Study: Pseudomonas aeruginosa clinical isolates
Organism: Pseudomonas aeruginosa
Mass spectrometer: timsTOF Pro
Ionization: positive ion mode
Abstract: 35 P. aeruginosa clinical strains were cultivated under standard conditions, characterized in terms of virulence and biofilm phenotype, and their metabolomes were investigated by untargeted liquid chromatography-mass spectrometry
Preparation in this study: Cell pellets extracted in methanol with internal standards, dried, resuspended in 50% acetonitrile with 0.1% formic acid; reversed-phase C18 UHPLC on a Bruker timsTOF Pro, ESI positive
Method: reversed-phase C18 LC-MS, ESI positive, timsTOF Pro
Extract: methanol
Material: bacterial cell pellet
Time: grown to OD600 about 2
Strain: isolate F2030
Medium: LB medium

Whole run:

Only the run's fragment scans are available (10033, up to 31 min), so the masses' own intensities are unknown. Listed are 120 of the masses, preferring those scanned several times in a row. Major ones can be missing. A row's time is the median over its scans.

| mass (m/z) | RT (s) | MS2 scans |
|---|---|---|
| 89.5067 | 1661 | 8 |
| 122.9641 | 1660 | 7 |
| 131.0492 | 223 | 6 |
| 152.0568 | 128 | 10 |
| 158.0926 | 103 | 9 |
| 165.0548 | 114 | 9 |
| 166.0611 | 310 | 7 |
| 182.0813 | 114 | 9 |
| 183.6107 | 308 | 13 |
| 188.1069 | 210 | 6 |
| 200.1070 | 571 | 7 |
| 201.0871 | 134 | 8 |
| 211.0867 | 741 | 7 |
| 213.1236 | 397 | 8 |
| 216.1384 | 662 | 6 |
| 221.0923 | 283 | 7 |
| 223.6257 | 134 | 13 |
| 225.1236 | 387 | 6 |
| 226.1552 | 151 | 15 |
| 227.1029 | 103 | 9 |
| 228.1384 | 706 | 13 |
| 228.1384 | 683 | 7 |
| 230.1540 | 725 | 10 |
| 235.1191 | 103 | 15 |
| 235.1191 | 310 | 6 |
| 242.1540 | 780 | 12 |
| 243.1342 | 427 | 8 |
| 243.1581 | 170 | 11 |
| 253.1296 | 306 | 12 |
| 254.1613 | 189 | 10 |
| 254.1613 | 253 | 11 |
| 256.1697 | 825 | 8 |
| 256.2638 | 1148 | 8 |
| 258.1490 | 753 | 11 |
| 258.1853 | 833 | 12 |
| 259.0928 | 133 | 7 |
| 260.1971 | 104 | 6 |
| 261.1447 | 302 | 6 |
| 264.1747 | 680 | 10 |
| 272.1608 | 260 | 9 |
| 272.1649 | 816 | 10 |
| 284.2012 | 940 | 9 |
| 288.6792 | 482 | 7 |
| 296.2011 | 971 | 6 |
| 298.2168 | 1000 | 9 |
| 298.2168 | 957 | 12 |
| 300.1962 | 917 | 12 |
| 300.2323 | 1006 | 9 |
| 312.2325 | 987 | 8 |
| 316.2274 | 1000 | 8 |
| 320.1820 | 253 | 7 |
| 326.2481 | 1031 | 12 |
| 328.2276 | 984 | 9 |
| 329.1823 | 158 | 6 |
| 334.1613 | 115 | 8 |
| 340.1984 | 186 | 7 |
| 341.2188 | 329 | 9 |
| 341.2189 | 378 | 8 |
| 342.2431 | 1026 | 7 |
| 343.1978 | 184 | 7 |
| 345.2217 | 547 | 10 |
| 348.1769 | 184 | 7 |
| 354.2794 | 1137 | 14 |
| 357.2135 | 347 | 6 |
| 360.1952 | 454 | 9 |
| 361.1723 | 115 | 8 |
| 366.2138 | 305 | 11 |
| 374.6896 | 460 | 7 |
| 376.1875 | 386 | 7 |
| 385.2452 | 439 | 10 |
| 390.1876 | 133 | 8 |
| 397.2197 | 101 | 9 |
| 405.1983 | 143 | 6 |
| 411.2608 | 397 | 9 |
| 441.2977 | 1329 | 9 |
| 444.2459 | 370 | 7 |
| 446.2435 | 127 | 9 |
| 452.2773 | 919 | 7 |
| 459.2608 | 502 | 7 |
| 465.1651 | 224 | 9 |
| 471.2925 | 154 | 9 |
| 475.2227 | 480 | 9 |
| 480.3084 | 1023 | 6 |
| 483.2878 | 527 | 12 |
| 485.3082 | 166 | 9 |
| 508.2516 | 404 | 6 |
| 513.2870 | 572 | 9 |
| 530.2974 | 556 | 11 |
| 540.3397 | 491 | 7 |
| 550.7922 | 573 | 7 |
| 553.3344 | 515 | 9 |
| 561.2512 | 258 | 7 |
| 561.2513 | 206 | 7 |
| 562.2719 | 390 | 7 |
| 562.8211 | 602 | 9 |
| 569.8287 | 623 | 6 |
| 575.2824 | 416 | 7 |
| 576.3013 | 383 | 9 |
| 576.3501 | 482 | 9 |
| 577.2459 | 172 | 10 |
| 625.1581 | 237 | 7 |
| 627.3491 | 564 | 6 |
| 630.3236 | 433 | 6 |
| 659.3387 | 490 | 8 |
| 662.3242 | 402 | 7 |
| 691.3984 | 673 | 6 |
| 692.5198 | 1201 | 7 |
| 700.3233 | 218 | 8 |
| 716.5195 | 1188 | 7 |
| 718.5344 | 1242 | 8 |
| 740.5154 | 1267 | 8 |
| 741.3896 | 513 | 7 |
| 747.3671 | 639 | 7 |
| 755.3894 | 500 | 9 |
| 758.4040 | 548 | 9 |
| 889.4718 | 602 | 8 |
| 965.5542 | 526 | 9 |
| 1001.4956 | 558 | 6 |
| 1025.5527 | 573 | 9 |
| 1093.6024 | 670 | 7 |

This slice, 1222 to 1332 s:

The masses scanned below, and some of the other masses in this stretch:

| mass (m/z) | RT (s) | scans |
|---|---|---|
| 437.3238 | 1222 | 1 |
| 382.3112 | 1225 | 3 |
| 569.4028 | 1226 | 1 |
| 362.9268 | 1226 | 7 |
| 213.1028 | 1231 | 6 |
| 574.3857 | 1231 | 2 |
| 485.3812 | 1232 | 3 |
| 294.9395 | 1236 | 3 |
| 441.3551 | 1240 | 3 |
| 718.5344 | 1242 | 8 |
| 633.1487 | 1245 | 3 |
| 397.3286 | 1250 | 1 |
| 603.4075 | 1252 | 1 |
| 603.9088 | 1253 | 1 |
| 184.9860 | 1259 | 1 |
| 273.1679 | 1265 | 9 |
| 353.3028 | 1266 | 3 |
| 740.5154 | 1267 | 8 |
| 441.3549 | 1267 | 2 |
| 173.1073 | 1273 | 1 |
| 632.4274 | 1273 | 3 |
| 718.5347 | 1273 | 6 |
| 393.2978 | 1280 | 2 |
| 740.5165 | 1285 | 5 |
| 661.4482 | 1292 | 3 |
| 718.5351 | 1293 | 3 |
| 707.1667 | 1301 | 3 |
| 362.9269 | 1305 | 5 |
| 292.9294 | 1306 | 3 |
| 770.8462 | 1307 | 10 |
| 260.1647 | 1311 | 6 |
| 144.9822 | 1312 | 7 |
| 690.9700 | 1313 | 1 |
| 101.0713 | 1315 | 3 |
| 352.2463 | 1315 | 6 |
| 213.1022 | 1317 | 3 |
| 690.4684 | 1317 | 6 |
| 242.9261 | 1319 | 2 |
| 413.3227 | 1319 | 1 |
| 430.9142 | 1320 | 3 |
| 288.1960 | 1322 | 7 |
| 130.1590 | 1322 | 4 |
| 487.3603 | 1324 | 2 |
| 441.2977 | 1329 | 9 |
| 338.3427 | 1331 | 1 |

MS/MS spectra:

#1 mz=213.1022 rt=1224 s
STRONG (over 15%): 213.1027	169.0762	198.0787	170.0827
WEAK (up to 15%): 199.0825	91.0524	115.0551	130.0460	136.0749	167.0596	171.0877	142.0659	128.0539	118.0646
[M+H]+ of C13H12N2O; a weak lead is Harmine, COc1ccc2c(c1)[nH]c1c(C)nccc12 or something close to it. A better scan would help confirm this. Confidence 0.59.
Chance of each structure for C13H12N2O [M+H]+:
- Harmine, COc1ccc2c(c1)[nH]c1c(C)nccc12, p=39%
- 6-Methoxyharman, COc1ccc2[nH]c3c(C)nccc3c2c1, p=14%
- 7-methoxy-1-methyl-2H-pyrido[3,4-b]indole, COc1ccc2c3cc[nH]c(C)c-3nc2c1, p=4%
- other, p=43%
Peak formulas, by exact mass:
- m/z 115.0551 C9H7+ loss of C4H6N2O
- m/z 118.0646 C8H8N+ loss of C5H5NO
- m/z 136.0749 C8H10NO+ loss of C5H3N
- m/z 142.0659 C10H8N+ loss of C3H5NO
- m/z 167.0596 C11H7N2+ loss of C2H6O
- m/z 169.0762 C11H9N2+ loss of C2H4O
- m/z 198.0787 C12H10N2O+•
- m/z 213.1027 C13H13N2O+ precursor

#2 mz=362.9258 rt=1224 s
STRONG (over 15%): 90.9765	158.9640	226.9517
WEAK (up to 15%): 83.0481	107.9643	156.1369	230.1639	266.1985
Likely salt cluster ion. Confidence 0.80.

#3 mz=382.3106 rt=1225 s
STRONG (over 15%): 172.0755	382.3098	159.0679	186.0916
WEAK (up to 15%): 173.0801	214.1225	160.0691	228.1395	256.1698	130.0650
Ion C26H40NO+, likely [M+H]+ of C26H39NO; structure open. Confidence 0.98. Likely class: Quinolines and derivatives.
Chance of each structure for C26H39NO [M+H]+:
- CCCCCCC=CCCCCCCCCCc1cc(=O)c2ccccc2[nH]1 (in silico), p=13%
- other, p=87%
Peak formulas, by exact mass:
- m/z 159.0679 C10H9NO+•
- m/z 172.0755 C11H10NO+
- m/z 186.0916 C12H12NO+ loss of C14H28
- m/z 214.1225 C14H16NO+ loss of C12H24
- m/z 256.1698 C17H22NO+ loss of C9H18
- m/z 382.3098 C26H40NO+ precursor

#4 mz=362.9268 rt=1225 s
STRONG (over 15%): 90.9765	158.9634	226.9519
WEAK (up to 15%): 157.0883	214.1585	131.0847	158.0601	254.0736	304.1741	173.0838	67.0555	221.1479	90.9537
Likely salt cluster ion. Confidence 0.80.

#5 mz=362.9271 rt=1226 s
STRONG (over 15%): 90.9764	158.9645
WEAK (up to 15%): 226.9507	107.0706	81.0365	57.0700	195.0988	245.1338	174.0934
Likely salt cluster ion. Confidence 0.94.

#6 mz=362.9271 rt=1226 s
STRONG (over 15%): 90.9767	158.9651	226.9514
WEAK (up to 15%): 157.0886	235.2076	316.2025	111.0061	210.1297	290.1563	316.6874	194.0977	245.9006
Likely salt cluster ion. Confidence 0.94.

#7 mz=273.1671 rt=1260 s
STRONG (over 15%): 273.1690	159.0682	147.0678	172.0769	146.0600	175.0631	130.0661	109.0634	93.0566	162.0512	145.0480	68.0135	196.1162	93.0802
Fragments with one fitting formula: 68.0135 C3H2NO+. No formula scored well. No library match.

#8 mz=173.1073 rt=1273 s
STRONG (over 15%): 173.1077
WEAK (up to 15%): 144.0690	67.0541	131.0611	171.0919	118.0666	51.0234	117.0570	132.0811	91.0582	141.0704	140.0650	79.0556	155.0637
Composition C11H13N2+; not identified further. Confidence 0.98.
Peak formulas, by exact mass:
- m/z 51.0234 C4H3+ loss of C7H10N2
- m/z 67.0541 C5H7+ loss of C6H6N2
- m/z 117.0570 C8H7N+•
- m/z 131.0611 C8H7N2+ loss of C3H6
- m/z 132.0811 C9H10N+ loss of C2H3N
- m/z 144.0690 C9H8N2+•
- m/z 173.1077 C11H13N2+ precursor

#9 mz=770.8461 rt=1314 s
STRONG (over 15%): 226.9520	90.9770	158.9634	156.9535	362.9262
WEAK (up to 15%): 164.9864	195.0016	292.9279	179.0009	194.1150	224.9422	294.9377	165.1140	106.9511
Likely salt cluster ion. Confidence 0.74.

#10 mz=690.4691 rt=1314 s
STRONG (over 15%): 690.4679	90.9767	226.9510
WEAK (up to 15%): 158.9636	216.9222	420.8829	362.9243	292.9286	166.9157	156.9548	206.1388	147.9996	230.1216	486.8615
No formula scored well. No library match.

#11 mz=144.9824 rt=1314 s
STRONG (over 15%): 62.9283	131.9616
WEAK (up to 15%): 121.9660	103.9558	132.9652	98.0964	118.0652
Likely inorganic or metal-containing ion. Confidence 0.80.

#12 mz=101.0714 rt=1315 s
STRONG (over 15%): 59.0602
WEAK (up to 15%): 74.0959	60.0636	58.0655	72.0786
Ion C4H9N2O+, likely [M+H]+ of C4H8N2O; structure open. Confidence 0.81. Likely class: Carboxylic acids and derivatives.
Chance of each structure for C4H8N2O [M+H]+:
- N-(1-aminoethylidene)acetamide, CC(=O)N=C(C)N, p=20%
- N-(methyliminomethyl)acetamide, CN=CNC(C)=O, p=5%
- other, p=75%
Peak formulas, by exact mass:
- m/z 58.0655 C3H8N+ loss of HNCO
- m/z 59.0602 C2H7N2+ loss of C2H2O

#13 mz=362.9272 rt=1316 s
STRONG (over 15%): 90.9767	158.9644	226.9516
Likely salt cluster ion. Confidence 0.94.

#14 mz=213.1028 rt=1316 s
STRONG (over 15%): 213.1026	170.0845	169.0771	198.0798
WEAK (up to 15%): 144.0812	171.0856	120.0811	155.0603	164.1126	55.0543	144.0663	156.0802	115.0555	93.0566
[M+H]+ of C13H12N2O, probably Harmine, COc1ccc2c(c1)[nH]c1c(C)nccc12. Confidence 0.85.
Chance of each structure for C13H12N2O [M+H]+:
- Harmine, COc1ccc2c(c1)[nH]c1c(C)nccc12, p=85%
- other, p=15%
Peak formulas, by exact mass:
- m/z 55.0543 C4H7+ loss of C9H6N2O
- m/z 120.0811 C8H10N+ loss of C5H3NO
- m/z 144.0812 C10H10N+ loss of C3H3NO
- m/z 155.0603 C10H7N2+ loss of C3H6O
- m/z 156.0802 C11H10N+ loss of C2H3NO
- m/z 170.0845 C11H10N2+•
- m/z 198.0798 C12H10N2O+•
- m/z 213.1026 C13H13N2O+ precursor

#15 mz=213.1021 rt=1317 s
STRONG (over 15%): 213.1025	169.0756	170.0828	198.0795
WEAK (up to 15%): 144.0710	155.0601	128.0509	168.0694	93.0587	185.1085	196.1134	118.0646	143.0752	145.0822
[M+H]+ of C13H12N2O; a weak lead is Harmine, COc1ccc2c(c1)[nH]c1c(C)nccc12 or something close to it. A better scan would help confirm this. Confidence 0.59.
Chance of each structure for C13H12N2O [M+H]+:
- Harmine, COc1ccc2c(c1)[nH]c1c(C)nccc12, p=39%
- 6-Methoxyharman, COc1ccc2[nH]c3c(C)nccc3c2c1, p=6%
- other, p=55%
Peak formulas, by exact mass:
- m/z 118.0646 C8H8N+ loss of C5H5NO
- m/z 155.0601 C10H7N2+ loss of C3H6O
- m/z 169.0756 C11H9N2+ loss of C2H4O
- m/z 198.0795 C12H10N2O+•
- m/z 213.1025 C13H13N2O+ precursor

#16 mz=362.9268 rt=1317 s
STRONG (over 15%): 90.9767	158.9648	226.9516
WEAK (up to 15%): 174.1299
Likely salt cluster ion. Confidence 0.94.

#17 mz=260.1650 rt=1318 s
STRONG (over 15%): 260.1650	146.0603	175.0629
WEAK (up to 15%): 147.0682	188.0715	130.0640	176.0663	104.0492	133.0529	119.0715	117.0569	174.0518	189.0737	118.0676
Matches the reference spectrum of 2-heptyl-3-hydroxy-4(1H)-Quinolone. Formula C16H21NO2, ion [M+H]+, structure CCCCCCCc1[nH]c2ccccc2c(=O)c1O.
Peak formulas, by exact mass:
- m/z 104.0492 C7H6N+ loss of C9H16O2
- m/z 146.0603 C9H8NO+ loss of C7H14O
- m/z 147.0682 C9H9NO+•
- m/z 175.0629 C10H9NO2+•
- m/z 188.0715 C11H10NO2+ (piece *CCc1[nH]c2ccccc2c(=O)c1O)
- m/z 260.1650 C16H22NO2+ precursor

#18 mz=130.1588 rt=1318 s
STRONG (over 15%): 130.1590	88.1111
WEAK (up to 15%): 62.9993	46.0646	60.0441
Composition C8H20N+; not identified further. Confidence 0.95.
Peak formulas, by exact mass:
- m/z 46.0646 C2H8N+ loss of C6H12
- m/z 88.1111 C5H14N+ loss of C3H6
- m/z 130.1590 C8H20N+ precursor

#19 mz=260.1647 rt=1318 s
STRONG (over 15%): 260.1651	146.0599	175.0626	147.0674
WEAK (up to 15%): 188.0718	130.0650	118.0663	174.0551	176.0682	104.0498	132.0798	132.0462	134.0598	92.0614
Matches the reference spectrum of 2-heptyl-3-hydroxy-4(1H)-Quinolone. Formula C16H21NO2, ion [M+H]+, structure c12ccccc1[nH]c(CCCCCCC)c(O)c2=O.
Peak formulas, by exact mass:
- m/z 104.0498 C7H6N+ loss of C9H16O2
- m/z 130.0650 C9H8N+ loss of C7H14O2
- m/z 146.0599 C9H8NO+ loss of C7H14O
- m/z 147.0674 C9H9NO+•
- m/z 174.0551 C10H8NO2+ (piece *Cc1[nH]c2ccccc2c(=O)c1O)
- m/z 175.0626 C10H9NO2+•
- m/z 260.1651 C16H22NO2+ precursor

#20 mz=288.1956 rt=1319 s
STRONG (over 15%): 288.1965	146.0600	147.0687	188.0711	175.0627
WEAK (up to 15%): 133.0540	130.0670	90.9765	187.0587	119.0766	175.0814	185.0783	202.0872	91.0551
Composition C18H26NO2+; not identified further. Confidence 1.00.
Peak formulas, by exact mass:
- m/z 91.0551 C7H7+ loss of C11H19NO2
- m/z 146.0600 C9H8NO+ loss of C9H18O
- m/z 147.0687 C9H9NO+•
- m/z 175.0627 C10H9NO2+•
- m/z 188.0711 C11H10NO2+ loss of C7H16
- m/z 202.0872 C12H12NO2+ loss of C6H14
- m/z 288.1965 C18H26NO2+ precursor

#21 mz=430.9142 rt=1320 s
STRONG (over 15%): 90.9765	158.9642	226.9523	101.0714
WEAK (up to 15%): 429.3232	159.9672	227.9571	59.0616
Likely salt cluster ion. Confidence 0.84.

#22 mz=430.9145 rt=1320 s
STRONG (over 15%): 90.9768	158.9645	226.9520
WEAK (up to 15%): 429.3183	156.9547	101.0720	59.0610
Likely salt cluster ion. Confidence 0.84.

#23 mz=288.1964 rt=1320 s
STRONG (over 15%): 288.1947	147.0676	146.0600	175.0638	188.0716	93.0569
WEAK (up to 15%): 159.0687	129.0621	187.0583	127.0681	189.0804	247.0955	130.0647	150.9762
Composition C18H26NO2+; not identified further. Confidence 1.00.
Peak formulas, by exact mass:
- m/z 93.0569 C6H7N+•
- m/z 130.0647 C9H8N+ loss of C9H18O2
- m/z 146.0600 C9H8NO+ loss of C9H18O
- m/z 147.0676 C9H9NO+•
- m/z 159.0687 C10H9NO+•
- m/z 175.0638 C10H9NO2+•
- m/z 188.0716 C11H10NO2+ loss of C7H16
- m/z 288.1947 C18H26NO2+ precursor

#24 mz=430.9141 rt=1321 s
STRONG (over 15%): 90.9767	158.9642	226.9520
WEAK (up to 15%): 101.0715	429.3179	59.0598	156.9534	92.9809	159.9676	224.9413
Likely salt cluster ion. Confidence 0.84.

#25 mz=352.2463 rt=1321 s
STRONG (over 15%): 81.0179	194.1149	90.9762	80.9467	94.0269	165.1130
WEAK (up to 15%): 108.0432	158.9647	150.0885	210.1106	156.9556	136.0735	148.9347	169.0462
Ion C18H35NNaO4+, likely [M+Na]+ of C18H35NO4; structure open. Confidence 0.74.
Chance of each structure for C18H35NO4 [M+Na]+:
- CCCCCCCCC1OOC(CCCCCCCC(N)=O)O1 (in silico), p=18%
- other, p=82%
Peak formulas, by exact mass:
- m/z 94.0269 C3H5NNaO+
- m/z 136.0735 C6H11NNaO+
- m/z 150.0885 C7H13NNaO+
- m/z 165.1130 C7H17O4+ loss of C11H18NNa
- m/z 194.1149 C9H17NNaO2+ loss of C9H18O2
- m/z 210.1106 C9H17NNaO3+ loss of C9H18O

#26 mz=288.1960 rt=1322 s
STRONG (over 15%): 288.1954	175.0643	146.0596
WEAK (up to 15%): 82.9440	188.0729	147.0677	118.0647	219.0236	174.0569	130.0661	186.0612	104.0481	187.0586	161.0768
Composition C18H26NO2+; not identified further. A better scan would help confirm this.

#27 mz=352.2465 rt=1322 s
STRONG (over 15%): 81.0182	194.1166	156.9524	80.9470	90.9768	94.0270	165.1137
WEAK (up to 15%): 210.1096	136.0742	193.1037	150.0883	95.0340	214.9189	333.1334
Tentative composition C18H35NNaO4+.

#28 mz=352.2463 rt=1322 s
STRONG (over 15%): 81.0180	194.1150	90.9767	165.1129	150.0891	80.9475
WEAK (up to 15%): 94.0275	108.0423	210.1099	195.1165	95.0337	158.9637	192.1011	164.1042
Ion C18H35NNaO4+, likely [M+Na]+ of C18H35NO4; structure open. Confidence 0.74.
Chance of each structure for C18H35NO4 [M+Na]+:
- CCCCCCCCC1OOC(CCCCCCCC(N)=O)O1 (in silico), p=19%
- other, p=81%
Peak formulas, by exact mass:
- m/z 95.0337 C2H7O4+
- m/z 108.0423 C4H7NNaO+
- m/z 150.0891 C7H13NNaO+
- m/z 164.1042 C8H15NNaO+ loss of C10H20O3
- m/z 165.1129 C7H17O4+ loss of C11H18NNa
- m/z 194.1150 C9H17NNaO2+ loss of C9H18O2
- m/z 210.1099 C9H17NNaO3+ loss of C9H18O

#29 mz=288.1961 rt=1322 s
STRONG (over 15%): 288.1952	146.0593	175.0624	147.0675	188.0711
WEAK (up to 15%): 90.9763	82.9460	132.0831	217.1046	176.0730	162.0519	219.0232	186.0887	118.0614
Composition C18H26NO2+; not identified further. A better scan would help confirm this. Confidence 0.93.
Peak formulas, by exact mass:
- m/z 146.0593 C9H8NO+ loss of C9H18O
- m/z 147.0675 C9H9NO+•
- m/z 175.0624 C10H9NO2+•
- m/z 188.0711 C11H10NO2+ loss of C7H16
- m/z 288.1952 C18H26NO2+ precursor

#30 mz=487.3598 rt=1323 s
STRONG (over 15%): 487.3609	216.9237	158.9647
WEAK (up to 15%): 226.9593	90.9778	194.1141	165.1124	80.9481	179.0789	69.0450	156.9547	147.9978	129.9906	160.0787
Fragments with one fitting formula: 165.1124 C7H17O4+, 69.0450 C3H5N2+. No formula scored well. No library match.

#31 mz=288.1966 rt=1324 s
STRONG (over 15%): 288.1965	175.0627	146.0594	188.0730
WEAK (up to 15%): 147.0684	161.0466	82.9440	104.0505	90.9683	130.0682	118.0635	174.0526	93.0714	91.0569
Composition C18H26NO2+; not identified further.

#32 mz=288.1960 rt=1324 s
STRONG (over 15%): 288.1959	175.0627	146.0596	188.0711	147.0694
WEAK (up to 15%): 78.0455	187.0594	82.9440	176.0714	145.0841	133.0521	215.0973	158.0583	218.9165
Composition C18H26NO2+; not identified further. A better scan would help confirm this. Confidence 0.93.
Peak formulas, by exact mass:
- m/z 78.0455 C6H6+•
- m/z 133.0521 C8H7NO+•
- m/z 146.0596 C9H8NO+ loss of C9H18O
- m/z 175.0627 C10H9NO2+•
- m/z 176.0714 C10H10NO2+ loss of C8H16
- m/z 188.0711 C11H10NO2+ loss of C7H16
- m/z 288.1959 C18H26NO2+ precursor

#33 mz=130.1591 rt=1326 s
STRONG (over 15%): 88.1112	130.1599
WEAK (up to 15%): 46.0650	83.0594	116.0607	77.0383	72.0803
Composition C8H20N+; not identified further. A better scan would help confirm this. Confidence 0.98.
Peak formulas, by exact mass:
- m/z 46.0650 C2H8N+ loss of C6H12
- m/z 72.0803 C4H10N+ loss of C4H10
- m/z 88.1112 C5H14N+ loss of C3H6
- m/z 130.1599 C8H20N+ precursor

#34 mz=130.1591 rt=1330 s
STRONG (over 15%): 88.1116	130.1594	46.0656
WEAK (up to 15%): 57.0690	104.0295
Composition C8H20N+; not identified further. Confidence 1.00.
Peak formulas, by exact mass:
- m/z 46.0656 C2H8N+ loss of C6H12
- m/z 57.0690 C4H9+ loss of C4H11N
- m/z 88.1116 C5H14N+ loss of C3H6
- m/z 130.1594 C8H20N+ precursor

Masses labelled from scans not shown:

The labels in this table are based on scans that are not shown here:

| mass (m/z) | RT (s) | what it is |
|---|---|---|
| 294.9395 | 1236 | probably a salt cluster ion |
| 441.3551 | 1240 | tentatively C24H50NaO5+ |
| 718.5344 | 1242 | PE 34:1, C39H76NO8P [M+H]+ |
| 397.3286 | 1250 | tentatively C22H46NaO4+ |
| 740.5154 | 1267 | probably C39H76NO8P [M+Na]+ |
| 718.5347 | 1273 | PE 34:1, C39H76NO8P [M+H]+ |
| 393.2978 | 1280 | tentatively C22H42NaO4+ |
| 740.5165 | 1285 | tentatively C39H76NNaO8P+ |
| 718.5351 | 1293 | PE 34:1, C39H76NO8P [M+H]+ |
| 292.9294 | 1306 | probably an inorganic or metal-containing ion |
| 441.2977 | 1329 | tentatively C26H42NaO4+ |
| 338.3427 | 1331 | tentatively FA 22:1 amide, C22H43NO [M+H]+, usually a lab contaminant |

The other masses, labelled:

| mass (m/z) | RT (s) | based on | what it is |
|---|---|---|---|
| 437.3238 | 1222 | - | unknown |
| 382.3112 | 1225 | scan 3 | probably C26H39NO [M+H]+ |
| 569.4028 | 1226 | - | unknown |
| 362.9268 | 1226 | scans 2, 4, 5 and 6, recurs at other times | probably a salt cluster ion (perhaps background, or a peak's tail) |
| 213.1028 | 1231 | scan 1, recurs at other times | tentatively Harmine or an isomer, C13H12N2O [M+H]+ (perhaps background, or a peak's tail) |
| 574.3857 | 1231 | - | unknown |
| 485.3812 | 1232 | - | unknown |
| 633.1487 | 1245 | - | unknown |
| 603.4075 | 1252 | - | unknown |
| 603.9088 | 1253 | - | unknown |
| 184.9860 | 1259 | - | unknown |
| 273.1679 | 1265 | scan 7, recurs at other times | unknown (perhaps background, or a peak's tail) |
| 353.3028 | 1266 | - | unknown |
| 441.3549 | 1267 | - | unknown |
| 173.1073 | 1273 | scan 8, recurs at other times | C11H13N2+ (perhaps background, or a peak's tail) |
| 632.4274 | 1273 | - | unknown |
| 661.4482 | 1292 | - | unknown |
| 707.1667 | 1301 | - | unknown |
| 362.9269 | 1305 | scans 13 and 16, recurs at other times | probably a salt cluster ion (perhaps background, or a peak's tail) |
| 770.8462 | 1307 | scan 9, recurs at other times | probably a salt cluster ion (perhaps background, or a peak's tail) |
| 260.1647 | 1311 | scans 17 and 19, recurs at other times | putatively 2-heptyl-3-hydroxy-4(1H)-Quinolone, C16H21NO2 [M+H]+ (perhaps background, or a peak's tail) |
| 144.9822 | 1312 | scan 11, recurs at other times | probably an inorganic or metal-containing ion (perhaps background, or a peak's tail) |
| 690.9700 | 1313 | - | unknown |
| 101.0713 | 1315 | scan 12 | probably C4H8N2O [M+H]+ |
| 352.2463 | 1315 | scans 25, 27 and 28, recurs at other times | probably C18H35NO4 [M+Na]+ (perhaps background, or a peak's tail) |
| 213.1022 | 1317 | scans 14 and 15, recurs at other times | likely Harmine, C13H12N2O [M+H]+ (perhaps background, or a peak's tail) |
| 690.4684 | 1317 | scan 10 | unknown |
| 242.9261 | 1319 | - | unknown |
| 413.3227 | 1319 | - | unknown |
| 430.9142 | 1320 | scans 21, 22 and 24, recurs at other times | probably a salt cluster ion (perhaps background, or a peak's tail) |
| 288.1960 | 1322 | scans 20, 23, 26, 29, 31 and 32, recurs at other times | C18H26NO2+ (perhaps background, or a peak's tail) |
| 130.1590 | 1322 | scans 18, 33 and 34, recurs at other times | C8H20N+ (perhaps background, or a peak's tail) |
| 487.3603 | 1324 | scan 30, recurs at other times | unknown (perhaps background, or a peak's tail) |